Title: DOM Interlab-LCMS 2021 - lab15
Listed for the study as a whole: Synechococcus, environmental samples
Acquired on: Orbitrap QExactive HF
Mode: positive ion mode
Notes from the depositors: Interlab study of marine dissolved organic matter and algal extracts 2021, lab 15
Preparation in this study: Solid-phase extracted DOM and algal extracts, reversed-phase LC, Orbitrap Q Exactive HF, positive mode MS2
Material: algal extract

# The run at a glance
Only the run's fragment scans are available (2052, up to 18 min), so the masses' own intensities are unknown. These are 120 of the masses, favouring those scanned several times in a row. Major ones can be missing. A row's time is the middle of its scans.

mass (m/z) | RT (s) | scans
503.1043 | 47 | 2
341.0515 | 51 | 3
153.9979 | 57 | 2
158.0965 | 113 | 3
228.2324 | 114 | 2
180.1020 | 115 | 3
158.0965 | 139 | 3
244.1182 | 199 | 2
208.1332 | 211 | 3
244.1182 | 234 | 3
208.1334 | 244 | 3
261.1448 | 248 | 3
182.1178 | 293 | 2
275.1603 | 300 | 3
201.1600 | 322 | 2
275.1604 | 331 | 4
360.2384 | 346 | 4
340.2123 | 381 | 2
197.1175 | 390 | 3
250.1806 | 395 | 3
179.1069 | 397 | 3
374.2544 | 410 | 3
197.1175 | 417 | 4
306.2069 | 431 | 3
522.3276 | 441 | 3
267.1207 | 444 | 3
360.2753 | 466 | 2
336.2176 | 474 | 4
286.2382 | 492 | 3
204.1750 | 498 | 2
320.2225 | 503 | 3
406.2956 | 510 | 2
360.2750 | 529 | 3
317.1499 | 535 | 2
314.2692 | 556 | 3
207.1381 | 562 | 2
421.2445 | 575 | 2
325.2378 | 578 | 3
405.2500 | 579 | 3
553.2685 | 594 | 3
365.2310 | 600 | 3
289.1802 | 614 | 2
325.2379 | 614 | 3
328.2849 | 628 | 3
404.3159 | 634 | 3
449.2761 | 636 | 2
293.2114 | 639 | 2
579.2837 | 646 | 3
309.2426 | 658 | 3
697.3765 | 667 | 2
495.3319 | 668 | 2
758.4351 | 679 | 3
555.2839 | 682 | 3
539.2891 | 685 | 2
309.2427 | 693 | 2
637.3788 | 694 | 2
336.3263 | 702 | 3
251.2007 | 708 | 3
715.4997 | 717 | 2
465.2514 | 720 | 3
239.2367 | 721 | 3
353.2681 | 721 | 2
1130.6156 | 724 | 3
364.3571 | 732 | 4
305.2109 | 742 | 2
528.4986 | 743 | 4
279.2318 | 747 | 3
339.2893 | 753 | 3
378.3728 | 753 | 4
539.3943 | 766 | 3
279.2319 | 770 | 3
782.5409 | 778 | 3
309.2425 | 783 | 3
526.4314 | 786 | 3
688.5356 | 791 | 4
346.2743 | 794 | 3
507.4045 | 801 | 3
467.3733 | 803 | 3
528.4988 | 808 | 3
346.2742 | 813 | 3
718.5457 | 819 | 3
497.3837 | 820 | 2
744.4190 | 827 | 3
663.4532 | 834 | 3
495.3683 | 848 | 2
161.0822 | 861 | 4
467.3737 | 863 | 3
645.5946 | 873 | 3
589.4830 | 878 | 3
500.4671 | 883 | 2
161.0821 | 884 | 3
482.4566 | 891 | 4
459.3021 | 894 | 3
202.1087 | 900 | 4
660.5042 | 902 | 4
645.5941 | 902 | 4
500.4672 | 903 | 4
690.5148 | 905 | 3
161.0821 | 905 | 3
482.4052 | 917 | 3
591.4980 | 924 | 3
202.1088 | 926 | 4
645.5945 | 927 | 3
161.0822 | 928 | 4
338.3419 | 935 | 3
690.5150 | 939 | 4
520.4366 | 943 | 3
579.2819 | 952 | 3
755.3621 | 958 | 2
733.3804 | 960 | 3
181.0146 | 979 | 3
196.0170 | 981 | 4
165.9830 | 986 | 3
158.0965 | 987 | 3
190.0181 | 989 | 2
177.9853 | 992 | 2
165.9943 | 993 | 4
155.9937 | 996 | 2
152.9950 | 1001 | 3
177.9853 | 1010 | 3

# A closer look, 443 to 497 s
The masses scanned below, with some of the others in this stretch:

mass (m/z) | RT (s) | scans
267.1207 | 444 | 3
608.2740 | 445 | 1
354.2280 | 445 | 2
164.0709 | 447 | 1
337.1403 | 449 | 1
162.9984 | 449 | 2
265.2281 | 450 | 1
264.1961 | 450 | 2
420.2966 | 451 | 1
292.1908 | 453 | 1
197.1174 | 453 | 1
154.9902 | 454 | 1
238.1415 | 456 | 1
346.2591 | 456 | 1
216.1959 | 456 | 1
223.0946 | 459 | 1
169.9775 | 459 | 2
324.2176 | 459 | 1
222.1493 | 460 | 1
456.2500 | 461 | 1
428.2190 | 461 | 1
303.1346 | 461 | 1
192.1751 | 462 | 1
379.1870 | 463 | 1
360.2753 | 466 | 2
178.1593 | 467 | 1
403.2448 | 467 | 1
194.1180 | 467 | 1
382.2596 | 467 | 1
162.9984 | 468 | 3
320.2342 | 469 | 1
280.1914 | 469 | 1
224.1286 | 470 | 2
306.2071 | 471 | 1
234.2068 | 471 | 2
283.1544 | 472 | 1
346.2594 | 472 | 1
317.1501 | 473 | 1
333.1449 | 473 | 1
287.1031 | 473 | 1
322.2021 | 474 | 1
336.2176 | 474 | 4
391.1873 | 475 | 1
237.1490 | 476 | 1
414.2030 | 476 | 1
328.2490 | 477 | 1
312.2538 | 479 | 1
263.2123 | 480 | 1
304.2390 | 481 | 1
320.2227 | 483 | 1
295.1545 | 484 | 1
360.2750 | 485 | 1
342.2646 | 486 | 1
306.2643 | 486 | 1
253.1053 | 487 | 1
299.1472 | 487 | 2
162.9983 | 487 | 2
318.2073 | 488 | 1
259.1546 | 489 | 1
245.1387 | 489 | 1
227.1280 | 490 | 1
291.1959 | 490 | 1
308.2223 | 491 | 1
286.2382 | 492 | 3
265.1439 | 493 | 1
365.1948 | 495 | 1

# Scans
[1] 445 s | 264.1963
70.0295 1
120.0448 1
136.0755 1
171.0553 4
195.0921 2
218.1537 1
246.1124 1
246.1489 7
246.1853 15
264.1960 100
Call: Ion C16H26NO2+, likely [M+H]+ of C16H25NO2; structure open.
Peak formulas, by exact mass: 70.0295: C3H4NO+; 120.0448: C7H6NO+; 136.0755: C8H10NO+; 218.1537: C14H20NO+ (C2H6O lost); 246.1853: C16H24NO+ (H2O lost); 264.1960: C16H26NO2+ (precursor)
Candidates for C16H25NO2 [M+H]+, with the chance of each: 0.04 CC1CC2CC3OC24C(O)CCN2CCCC3C24C1; 0.04 CC1CCC2(O)N3CCCC4C(=O)CC1C42CCC3; 0.04 Fawcettimine, CC1CC2CC(=O)C3CCCN4CCCC23C4(O)C1; 0.03 Lycodoline, CC1CC2CC(=O)C3CCCN4CCCC2(O)C34C1; 0.85 other

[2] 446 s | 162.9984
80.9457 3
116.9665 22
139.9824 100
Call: Reads as inorganic or metal-containing ion.

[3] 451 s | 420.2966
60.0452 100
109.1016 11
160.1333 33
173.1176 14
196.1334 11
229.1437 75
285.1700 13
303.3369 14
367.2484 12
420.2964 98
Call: Formula candidates: C21H42NO7+ 0.74. The first would be C21H41NO7 as [M+H]+. If C21H42NO7+: assigned product ions: 367.2484 C21H35O5+, 229.1437 C12H21O4+, 196.1334 C11H18NO2+, 173.1176 C9H17O3+, 160.1333 C8H18NO2+, 109.1016 C8H13+, 60.0452 C2H6NO+. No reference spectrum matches.

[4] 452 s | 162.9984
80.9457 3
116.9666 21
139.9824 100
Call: Reads as inorganic or metal-containing ion.

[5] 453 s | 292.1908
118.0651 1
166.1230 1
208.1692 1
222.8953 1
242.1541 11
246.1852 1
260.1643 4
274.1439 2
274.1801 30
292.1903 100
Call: Ion C17H26NO3+, likely [M+H]+ of C17H25NO3; structure open.
Peak formulas, by exact mass: 242.1541: C16H20NO+; 274.1801: C17H24NO2+ (H2O lost); 292.1903: C17H26NO3+ (precursor)
Candidates for C17H25NO3 [M+H]+, with the chance of each: 0.15 Lyconnotine, COC(=O)C(C)CC12C3=CCC(O)C1CCCN2CC=C3; 0.11 Annopodine, COC(=O)C1=C2CC3CN4CCCC(C(O)C1)C24CC3C; 0.04 COC(=O)C(c1ccccc1)C1(O)CC(C)N(C)CC1C; 0.70 other

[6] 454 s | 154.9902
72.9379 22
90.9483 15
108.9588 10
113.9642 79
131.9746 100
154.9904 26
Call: Reads as inorganic or metal-containing ion.

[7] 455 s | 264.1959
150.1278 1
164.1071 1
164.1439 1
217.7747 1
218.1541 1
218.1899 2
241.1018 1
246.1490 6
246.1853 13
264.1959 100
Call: Ion C16H26NO2+, likely [M+H]+ of C16H25NO2; structure open.
Peak formulas, by exact mass: 150.1278: C10H16N+; 164.1071: C10H14NO+; 164.1439: C11H18N+; 218.1541: C14H20NO+ (C2H6O lost); 246.1853: C16H24NO+ (H2O lost); 264.1959: C16H26NO2+ (precursor)
Candidates for C16H25NO2 [M+H]+, with the chance of each: 0.04 CC1CC2CC3OC24C(O)CCN2CCCC3C24C1; 0.04 CC1CCC2(O)N3CCCC4C(=O)CC1C42CCC3; 0.04 Fawcettimine, CC1CC2CC(=O)C3CCCN4CCCC23C4(O)C1; 0.03 Lycodoline, CC1CC2CC(=O)C3CCCN4CCCC2(O)C34C1; 0.85 other

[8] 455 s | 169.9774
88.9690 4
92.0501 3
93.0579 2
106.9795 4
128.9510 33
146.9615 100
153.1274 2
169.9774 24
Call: Reads as inorganic or metal-containing ion.

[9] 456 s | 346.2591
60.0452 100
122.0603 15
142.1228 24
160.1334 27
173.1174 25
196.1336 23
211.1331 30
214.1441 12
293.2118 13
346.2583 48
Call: Tentative composition C18H36NO5+. A better scan would help confirm this.
Peak formulas, by exact mass: 60.0452: C2H6NO+; 122.0603: C7H8NO+; 142.1228: C8H16NO+; 160.1334: C8H18NO2+; 173.1174: C9H17O3+; 214.1441: C11H20NO3+; 293.2118: C18H29O3+ (2 H2O + NH3 lost); 346.2583: C18H36NO5+ (precursor)

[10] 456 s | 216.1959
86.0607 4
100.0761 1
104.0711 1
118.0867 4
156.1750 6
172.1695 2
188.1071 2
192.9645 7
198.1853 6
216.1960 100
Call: Composition C12H26NO2+; not identified further.
Peak formulas, by exact mass: 86.0607: C4H8NO+; 100.0761: C5H10NO+; 104.0711: C4H10NO2+; 118.0867: C5H12NO2+ (C7H14 lost); 156.1750: C10H22N+ (C2H4O2 lost); 172.1695: C10H22NO+ (C2H4O lost); 198.1853: C12H24NO+ (H2O lost); 216.1960: C12H26NO2+ (precursor)
Candidates for C12H25NO2 [M+H]+, with the chance of each: 0.07 butoctamide, CCCCC(CC)CNC(=O)CC(C)O; 0.04 CC(=O)NCCCCCCCCCCO (in silico); 0.03 CCCCCC(O)CCCCNC(C)=O (in silico); 0.86 other

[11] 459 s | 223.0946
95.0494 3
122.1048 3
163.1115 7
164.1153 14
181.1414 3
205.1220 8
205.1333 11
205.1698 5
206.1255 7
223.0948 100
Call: Fragments with one fitting formula: 95.0494 C6H7O+. No confident formula. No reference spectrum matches.

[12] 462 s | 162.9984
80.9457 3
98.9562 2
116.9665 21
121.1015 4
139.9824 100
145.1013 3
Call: Reads as inorganic or metal-containing ion.

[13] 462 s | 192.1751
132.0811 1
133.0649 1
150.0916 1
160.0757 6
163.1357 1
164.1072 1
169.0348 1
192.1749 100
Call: No confident formula. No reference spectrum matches.

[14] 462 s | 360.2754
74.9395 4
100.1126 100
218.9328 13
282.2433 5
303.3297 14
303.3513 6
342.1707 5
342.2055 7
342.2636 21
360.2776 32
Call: Ion C19H38NO5+, likely [M+H]+ of C19H37NO5; structure open. A better scan would help confirm this.
Peak formulas, by exact mass: 100.1126: C6H14N+; 282.2433: C17H32NO2+ (C2H6O3 lost); 360.2776: C19H38NO5+ (precursor)

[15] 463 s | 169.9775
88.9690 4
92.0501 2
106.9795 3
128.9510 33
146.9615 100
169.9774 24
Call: Reads as inorganic or metal-containing ion.

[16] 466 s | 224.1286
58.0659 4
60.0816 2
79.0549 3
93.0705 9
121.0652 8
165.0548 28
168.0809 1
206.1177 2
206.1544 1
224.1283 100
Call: Composition C12H18NO3+; not identified further.
Peak formulas, by exact mass: 58.0659: C3H8N+; 60.0816: C3H10N+; 79.0549: C6H7+; 93.0705: C7H9+; 121.0652: C8H9O+; 165.0548: C9H9O3+ (C3H9N lost); 206.1177: C12H16NO2+ (H2O lost); 224.1283: C12H18NO3+ (precursor)

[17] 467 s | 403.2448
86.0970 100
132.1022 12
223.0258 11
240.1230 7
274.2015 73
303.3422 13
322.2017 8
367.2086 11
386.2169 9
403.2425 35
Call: Formula candidates: C19H35N2O7+ 0.78. The first would be C19H34N2O7 as [M+H]+. If C19H35N2O7+: peaks explained: 322.2017 C18H28NO4+, 274.2015 C14H28NO4+, 240.1230 C12H18NO4+, 132.1022 C6H14NO2+, 86.0970 C5H12N+. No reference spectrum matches.

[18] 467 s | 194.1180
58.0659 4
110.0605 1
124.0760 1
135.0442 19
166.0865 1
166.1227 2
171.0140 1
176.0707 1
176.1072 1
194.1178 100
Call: Tentatively (4-carboxyphenyl)methyl-trimethylazanium, C[N+](C)(C)Cc1ccc(C(=O)O)cc1 or a related isomer (C11H16NO2, [M]+).
Peak formulas, by exact mass: 58.0659: C3H8N+; 110.0605: C6H8NO+ (C5H8O lost); 124.0760: C7H10NO+ (C4H6O lost); 135.0442: C8H7O2+ (C3H9N lost); 166.1227: C10H16NO+ (CO lost); 194.1178: C11H16NO2+ (precursor)
Candidates for C11H16NO2 [M]+, with the chance of each: 0.34 (4-carboxyphenyl)methyl-trimethylazanium, C[N+](C)(C)Cc1ccc(C(=O)O)cc1; 0.06 (3-carboxyphenyl)methyl-trimethylazanium, C[N+](C)(C)Cc1cccc(C(=O)O)c1; 0.60 other

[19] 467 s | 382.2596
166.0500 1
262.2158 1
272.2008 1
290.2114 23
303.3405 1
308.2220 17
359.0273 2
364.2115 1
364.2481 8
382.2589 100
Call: Ion C21H36NO5+, likely [M+H]+ of C21H35NO5; structure open.
Peak formulas, by exact mass: 290.2114: C18H28NO2+ (C3H8O3 lost); 308.2220: C18H30NO3+ (C3H6O2 lost); 364.2481: C21H34NO4+ (H2O lost); 382.2589: C21H36NO5+ (precursor)

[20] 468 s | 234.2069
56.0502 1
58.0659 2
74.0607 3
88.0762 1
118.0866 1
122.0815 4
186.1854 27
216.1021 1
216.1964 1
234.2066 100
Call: [M+H]+ of C12H27NO3; best candidate, uncertain: N,N-bis(2-hydroxyethyl)octan-1-amine oxide, CCCCCCCC[N+]([O-])(CCO)CCO.
Peak formulas, by exact mass: 56.0502: C3H6N+; 58.0659: C3H8N+; 74.0607: C3H8NO+; 88.0762: C4H10NO+; 118.0866: C5H12NO2+; 122.0815: C4H12NO3+; 186.1854: C11H24NO+ (CH4O2 lost); 216.1964: C12H26NO2+ (H2O lost); 234.2066: C12H28NO3+ (precursor)
Candidates for C12H27NO3 [M+H]+, with the chance of each: 0.53 N,N-bis(2-hydroxyethyl)octan-1-amine oxide, CCCCCCCC[N+]([O-])(CCO)CCO; 0.03 CCCCC(CC)C[N+]([O-])(CCO)CCO (in silico); 0.44 other

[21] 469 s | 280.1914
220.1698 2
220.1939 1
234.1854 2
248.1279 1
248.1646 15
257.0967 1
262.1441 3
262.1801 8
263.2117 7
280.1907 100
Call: Ion C16H26NO3+, likely [M+H]+ of C16H25NO3; structure open.
Peak formulas, by exact mass: 220.1698: C14H22NO+ (C2H4O2 lost); 234.1854: C15H24NO+ (CH2O2 lost); 248.1646: C15H22NO2+ (CH4O lost); 262.1801: C16H24NO2+ (H2O lost); 280.1907: C16H26NO3+ (precursor)

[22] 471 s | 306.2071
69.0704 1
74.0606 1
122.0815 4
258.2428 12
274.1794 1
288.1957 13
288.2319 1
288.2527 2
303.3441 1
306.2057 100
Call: Ion C18H28NO3+, likely [M+H]+ of C18H27NO3; structure open.
Peak formulas, by exact mass: 69.0704: C5H9+; 74.0606: C3H8NO+; 122.0815: C4H12NO3+; 288.1957: C18H26NO2+ (H2O lost); 306.2057: C18H28NO3+ (precursor)

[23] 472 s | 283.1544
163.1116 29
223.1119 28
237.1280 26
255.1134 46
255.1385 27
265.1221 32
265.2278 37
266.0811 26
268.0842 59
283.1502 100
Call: Composition C15H23O5+; not identified further. A better scan would help confirm this.

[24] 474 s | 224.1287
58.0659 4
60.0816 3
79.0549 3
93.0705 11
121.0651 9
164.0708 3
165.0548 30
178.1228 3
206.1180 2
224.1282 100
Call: Composition C12H18NO3+; not identified further.
Peak formulas, by exact mass: 58.0659: C3H8N+; 60.0816: C3H10N+; 79.0549: C6H7+; 93.0705: C7H9+; 121.0651: C8H9O+; 164.0708: C9H10NO2+ (C3H8O lost); 165.0548: C9H9O3+ (C3H9N lost); 178.1228: C11H16NO+ (CH2O2 lost); 206.1180: C12H16NO2+ (H2O lost); 224.1282: C12H18NO3+ (precursor)

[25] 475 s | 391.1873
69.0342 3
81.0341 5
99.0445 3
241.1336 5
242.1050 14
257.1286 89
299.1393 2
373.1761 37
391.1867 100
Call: Ion C20H27N2O6+, likely [M+H]+ of C20H26N2O6; structure open.
Peak formulas, by exact mass: 81.0341: C5H5O+; 241.1336: C15H17N2O+; 242.1050: C14H14N2O2+•; 257.1286: C15H17N2O2+; 373.1761: C20H25N2O5+ (H2O lost); 391.1867: C20H27N2O6+ (precursor)

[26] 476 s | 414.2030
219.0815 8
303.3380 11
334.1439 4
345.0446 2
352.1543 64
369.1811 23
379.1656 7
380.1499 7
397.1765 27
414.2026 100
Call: Tentative composition C22H28N3O5+.
Peak formulas, by exact mass: 219.0815: C16H11O+; 334.1439: C21H20NO3+; 352.1543: C21H22NO4+ (CH6N2O lost); 369.1811: C21H25N2O4+ (CH3NO lost); 379.1656: C22H23N2O4+ (H2O + NH3 lost); 397.1765: C22H25N2O5+ (NH3 lost); 414.2026: C22H28N3O5+ (precursor)

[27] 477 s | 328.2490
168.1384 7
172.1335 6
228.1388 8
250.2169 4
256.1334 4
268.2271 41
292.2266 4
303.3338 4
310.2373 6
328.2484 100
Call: Tentative composition C18H34NO4+.
Peak formulas, by exact mass: 168.1384: C10H18NO+; 172.1335: C9H18NO2+; 250.2169: C16H28NO+ (C2H6O3 lost); 268.2271: C16H30NO2+ (C2H4O2 lost); 328.2484: C18H34NO4+ (precursor)

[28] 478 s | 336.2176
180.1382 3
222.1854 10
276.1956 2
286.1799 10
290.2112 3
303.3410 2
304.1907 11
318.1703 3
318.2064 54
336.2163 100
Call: Ion C19H30NO4+, likely [M+H]+ of C19H29NO4; structure open.
Peak formulas, by exact mass: 180.1382: C11H18NO+; 222.1854: C14H24NO+; 304.1907: C18H26NO3+ (CH4O lost); 318.2064: C19H28NO3+ (H2O lost); 336.2163: C19H30NO4+ (precursor)
Candidates for C19H29NO4 [M+H]+, with the chance of each: 0.05 methyl 7-[5-(3-oxooct-1-enyl)-1,3-oxazol-4-yl]heptanoate, CCCCCC(=O)C=Cc1ocnc1CCCCCCC(=O)OC; 0.04 4-[(11-methoxy-11-oxoundecyl)amino]benzoic acid, COC(=O)CCCCCCCCCCNc1ccc(C(=O)O)cc1; 0.04 COC(=O)c1ccc(CCCCCCCCCCCC(=O)O)cn1 (in silico); 0.04 COC1CCC2CC3N(C)CCC45C(OC1C24)C(=O)CC(C)C35O; 0.83 other

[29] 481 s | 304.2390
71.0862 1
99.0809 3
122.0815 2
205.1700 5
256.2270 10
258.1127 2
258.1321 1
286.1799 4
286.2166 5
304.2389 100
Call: Tentative composition C18H30N3O+. Another ion of the same compound would help confirm this.

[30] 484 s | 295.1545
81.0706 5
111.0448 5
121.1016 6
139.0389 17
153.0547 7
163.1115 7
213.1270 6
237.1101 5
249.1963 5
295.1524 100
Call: Mass differences fit C5H8O4 to 163.1115. Fragments with one fitting formula: 121.1016 C9H13+, 111.0448 C6H7O2+, 81.0706 C6H9+. No confident formula. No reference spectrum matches.

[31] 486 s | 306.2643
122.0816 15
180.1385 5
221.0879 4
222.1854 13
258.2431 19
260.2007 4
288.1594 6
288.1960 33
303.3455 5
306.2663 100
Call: Tentative composition C16H36NO4+.

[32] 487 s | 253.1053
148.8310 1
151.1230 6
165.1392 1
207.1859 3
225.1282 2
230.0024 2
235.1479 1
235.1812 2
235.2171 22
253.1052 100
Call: No confident formula. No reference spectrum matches.

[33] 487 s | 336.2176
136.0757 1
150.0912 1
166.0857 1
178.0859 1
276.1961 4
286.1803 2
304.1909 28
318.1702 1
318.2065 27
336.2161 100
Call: Composition C19H30NO4+; not identified further.
Peak formulas, by exact mass: 136.0757: C8H10NO+; 150.0912: C9H12NO+; 178.0859: C10H12NO2+; 276.1961: C17H26NO2+ (C2H4O2 lost); 286.1803: C18H24NO2+; 304.1909: C18H26NO3+ (CH4O lost); 318.2065: C19H28NO3+ (H2O lost); 336.2161: C19H30NO4+ (precursor)

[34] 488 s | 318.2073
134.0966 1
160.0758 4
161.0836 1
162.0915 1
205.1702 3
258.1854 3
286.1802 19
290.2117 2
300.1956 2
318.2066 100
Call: Composition C19H28NO3+; not identified further.
Peak formulas, by exact mass: 134.0966: C9H12N+; 160.0758: C10H10NO+; 162.0915: C10H12NO+; 258.1854: C17H24NO+ (C2H4O2 lost); 286.1802: C18H24NO2+ (CH4O lost); 290.2117: C18H28NO2+ (CO lost); 318.2066: C19H28NO3+ (precursor)

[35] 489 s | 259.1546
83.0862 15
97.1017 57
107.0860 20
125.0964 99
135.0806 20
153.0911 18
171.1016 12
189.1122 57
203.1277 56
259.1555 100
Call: Ion C13H23O5+, likely [M+H]+ of C13H22O5; structure open.
Peak formulas, by exact mass: 83.0862: C6H11+; 97.1017: C7H13+; 107.0860: C8H11+; 125.0964: C8H13O+; 135.0806: C9H11O+; 153.0911: C9H13O2+; 171.1016: C9H15O3+ (C4H8O2 lost); 189.1122: C9H17O4+ (C4H6O lost); 203.1277: C10H19O4+ (C3H4O lost); 259.1555: C13H23O5+ (precursor)
Candidates for C13H22O5 [M+H]+, with the chance of each: 0.05 COC(=O)CCCCCCCC(=O)OCC1CO1 (in silico); 0.04 9-[(3-methyloxiran-2-yl)methoxy]-9-oxononanoic acid, CC1OC1COC(=O)CCCCCCCC(=O)O; 0.03 10-(oxiran-2-ylmethoxy)-10-oxodecanoic acid, O=C(O)CCCCCCCCC(=O)OCC1CO1; 0.88 other

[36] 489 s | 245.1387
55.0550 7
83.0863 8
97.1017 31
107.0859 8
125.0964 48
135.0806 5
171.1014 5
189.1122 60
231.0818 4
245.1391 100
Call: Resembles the [M+H]+ spectrum of Diethyl 2-methyl-3-oxosuccinate (CCOC(=O)C(=O)C(C)C(=O)OCC, m/z 203.0914); the precursor differs by +C3H6. Likely C12H20O5, observed as [M+H]+. The link is tentative.
Peak formulas, by exact mass: 55.0550: C4H7+; 83.0863: C6H11+; 97.1017: C7H13+; 107.0859: C8H11+; 125.0964: C8H13O+; 135.0806: C9H11O+; 171.1014: C9H15O3+ (C3H6O2 lost); 189.1122: C9H17O4+ (C3H4O lost); 245.1391: C12H21O5+ (precursor)

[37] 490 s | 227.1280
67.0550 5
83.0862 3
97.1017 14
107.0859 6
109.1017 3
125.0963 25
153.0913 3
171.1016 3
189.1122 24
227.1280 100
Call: Composition C12H19O4+; not identified further.
Peak formulas, by exact mass: 67.0550: C5H7+; 83.0862: C6H11+; 97.1017: C7H13+; 107.0859: C8H11+; 109.1017: C8H13+; 125.0963: C8H13O+; 153.0913: C9H13O2+ (C3H6O2 lost); 171.1016: C9H15O3+ (C3H4O lost); 189.1122: C9H17O4+ (C3H2 lost); 227.1280: C12H19O4+ (precursor)

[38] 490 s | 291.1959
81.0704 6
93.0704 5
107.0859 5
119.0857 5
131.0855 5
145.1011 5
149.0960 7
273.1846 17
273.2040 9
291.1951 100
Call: Composition C18H27O3+; not identified further.
Peak formulas, by exact mass: 81.0704: C6H9+; 93.0704: C7H9+; 107.0859: C8H11+; 119.0857: C9H11+; 131.0855: C10H11+; 145.1011: C11H13+; 149.0960: C10H13O+; 291.1951: C18H27O3+ (precursor)

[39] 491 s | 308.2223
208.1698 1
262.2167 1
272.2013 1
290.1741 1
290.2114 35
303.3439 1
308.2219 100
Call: [M+H]+ of C18H29NO3; best candidate, uncertain: O=C(O)CC1(CN2CC3(CCCCC3)CC2=O)CCCCC1.
Peak formulas, by exact mass: 290.2114: C18H28NO2+ (H2O lost); 308.2219: C18H30NO3+ (precursor)
Candidates for C18H29NO3 [M+H]+, with the chance of each: 0.63 O=C(O)CC1(CN2CC3(CCCCC3)CC2=O)CCCCC1; 0.05 12-(4-hydroxyanilino)dodecanoic acid, O=C(O)CCCCCCCCCCCNc1ccc(O)cc1; 0.32 other

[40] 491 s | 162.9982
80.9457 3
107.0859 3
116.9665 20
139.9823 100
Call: Reads as inorganic or metal-containing ion.

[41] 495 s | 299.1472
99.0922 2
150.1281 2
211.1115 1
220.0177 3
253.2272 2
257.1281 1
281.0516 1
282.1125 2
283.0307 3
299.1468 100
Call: Fragments with one fitting formula: 150.1281 C10H16N+, 99.0922 C5H11N2+. No confident formula. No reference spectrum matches.

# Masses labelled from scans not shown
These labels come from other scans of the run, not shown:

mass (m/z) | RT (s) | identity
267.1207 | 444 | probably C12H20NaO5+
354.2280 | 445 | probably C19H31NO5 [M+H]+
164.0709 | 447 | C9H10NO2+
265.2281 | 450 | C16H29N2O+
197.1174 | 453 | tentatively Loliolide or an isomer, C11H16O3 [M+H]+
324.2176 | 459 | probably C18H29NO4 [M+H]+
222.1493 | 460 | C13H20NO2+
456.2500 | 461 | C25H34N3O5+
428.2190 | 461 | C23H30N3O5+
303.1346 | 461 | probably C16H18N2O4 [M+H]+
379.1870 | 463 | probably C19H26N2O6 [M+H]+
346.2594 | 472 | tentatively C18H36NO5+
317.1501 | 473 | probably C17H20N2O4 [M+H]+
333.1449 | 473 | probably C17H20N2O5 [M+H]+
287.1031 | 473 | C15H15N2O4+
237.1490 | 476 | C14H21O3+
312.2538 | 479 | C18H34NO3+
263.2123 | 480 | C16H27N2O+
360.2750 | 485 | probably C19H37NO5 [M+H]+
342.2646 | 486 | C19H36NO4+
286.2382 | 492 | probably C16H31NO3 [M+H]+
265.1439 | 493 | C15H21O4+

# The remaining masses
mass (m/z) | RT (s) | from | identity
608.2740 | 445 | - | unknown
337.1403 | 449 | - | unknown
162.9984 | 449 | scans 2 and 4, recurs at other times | probably an inorganic or metal-containing ion (perhaps background, or a peak's tail)
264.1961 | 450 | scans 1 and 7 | probably C16H25NO2 [M+H]+
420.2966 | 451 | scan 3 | unknown
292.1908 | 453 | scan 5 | probably C17H25NO3 [M+H]+
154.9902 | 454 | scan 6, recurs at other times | probably an inorganic or metal-containing ion (perhaps background, or a peak's tail)
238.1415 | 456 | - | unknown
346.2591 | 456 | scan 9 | tentatively C18H36NO5+
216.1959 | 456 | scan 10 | C12H26NO2+
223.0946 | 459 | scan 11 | unknown
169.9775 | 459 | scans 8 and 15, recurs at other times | probably an inorganic or metal-containing ion (perhaps background, or a peak's tail)
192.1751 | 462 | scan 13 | unknown
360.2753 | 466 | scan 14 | probably C19H37NO5 [M+H]+
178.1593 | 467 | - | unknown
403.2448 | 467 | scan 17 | unknown
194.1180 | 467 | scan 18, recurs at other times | tentatively (4-carboxyphenyl)methyl-trimethylazanium or an isomer, C11H16NO2 [M]+, usually a lab contaminant (perhaps background, or a peak's tail)
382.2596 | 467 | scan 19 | probably C21H35NO5 [M+H]+
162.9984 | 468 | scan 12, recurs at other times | probably an inorganic or metal-containing ion (perhaps background, or a peak's tail)
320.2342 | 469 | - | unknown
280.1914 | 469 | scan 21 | probably C16H25NO3 [M+H]+
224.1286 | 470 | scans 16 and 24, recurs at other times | C12H18NO3+ (perhaps background, or a peak's tail)
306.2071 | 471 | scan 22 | probably C18H27NO3 [M+H]+
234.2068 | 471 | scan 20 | tentatively N,N-bis(2-hydroxyethyl)octan-1-amine oxide, C12H27NO3 [M+H]+, usually a lab contaminant
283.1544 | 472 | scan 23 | probably C15H23O5+
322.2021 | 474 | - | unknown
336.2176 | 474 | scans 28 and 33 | probably C19H29NO4 [M+H]+
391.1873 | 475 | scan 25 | probably C20H26N2O6 [M+H]+
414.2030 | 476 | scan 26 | tentatively C22H28N3O5+
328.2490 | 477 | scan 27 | tentatively C18H34NO4+
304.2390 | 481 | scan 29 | tentatively C18H30N3O+
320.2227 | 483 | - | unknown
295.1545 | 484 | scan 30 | unknown
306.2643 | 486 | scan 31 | tentatively C16H36NO4+
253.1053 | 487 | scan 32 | unknown
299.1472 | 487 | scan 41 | unknown
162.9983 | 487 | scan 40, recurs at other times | probably an inorganic or metal-containing ion (perhaps background, or a peak's tail)
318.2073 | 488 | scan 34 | C19H28NO3+
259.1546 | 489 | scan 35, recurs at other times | probably C13H22O5 [M+H]+ (perhaps background, or a peak's tail)
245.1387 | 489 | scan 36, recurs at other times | probably C12H20O5 [M+H]+ (perhaps background, or a peak's tail)
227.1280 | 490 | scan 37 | C12H19O4+
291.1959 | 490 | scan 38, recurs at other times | C18H27O3+ (perhaps background, or a peak's tail)
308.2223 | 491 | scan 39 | tentatively O=C(O)CC1(CN2CC3(CCCCC3)CC2=O)CCCCC1, C18H29NO3 [M+H]+
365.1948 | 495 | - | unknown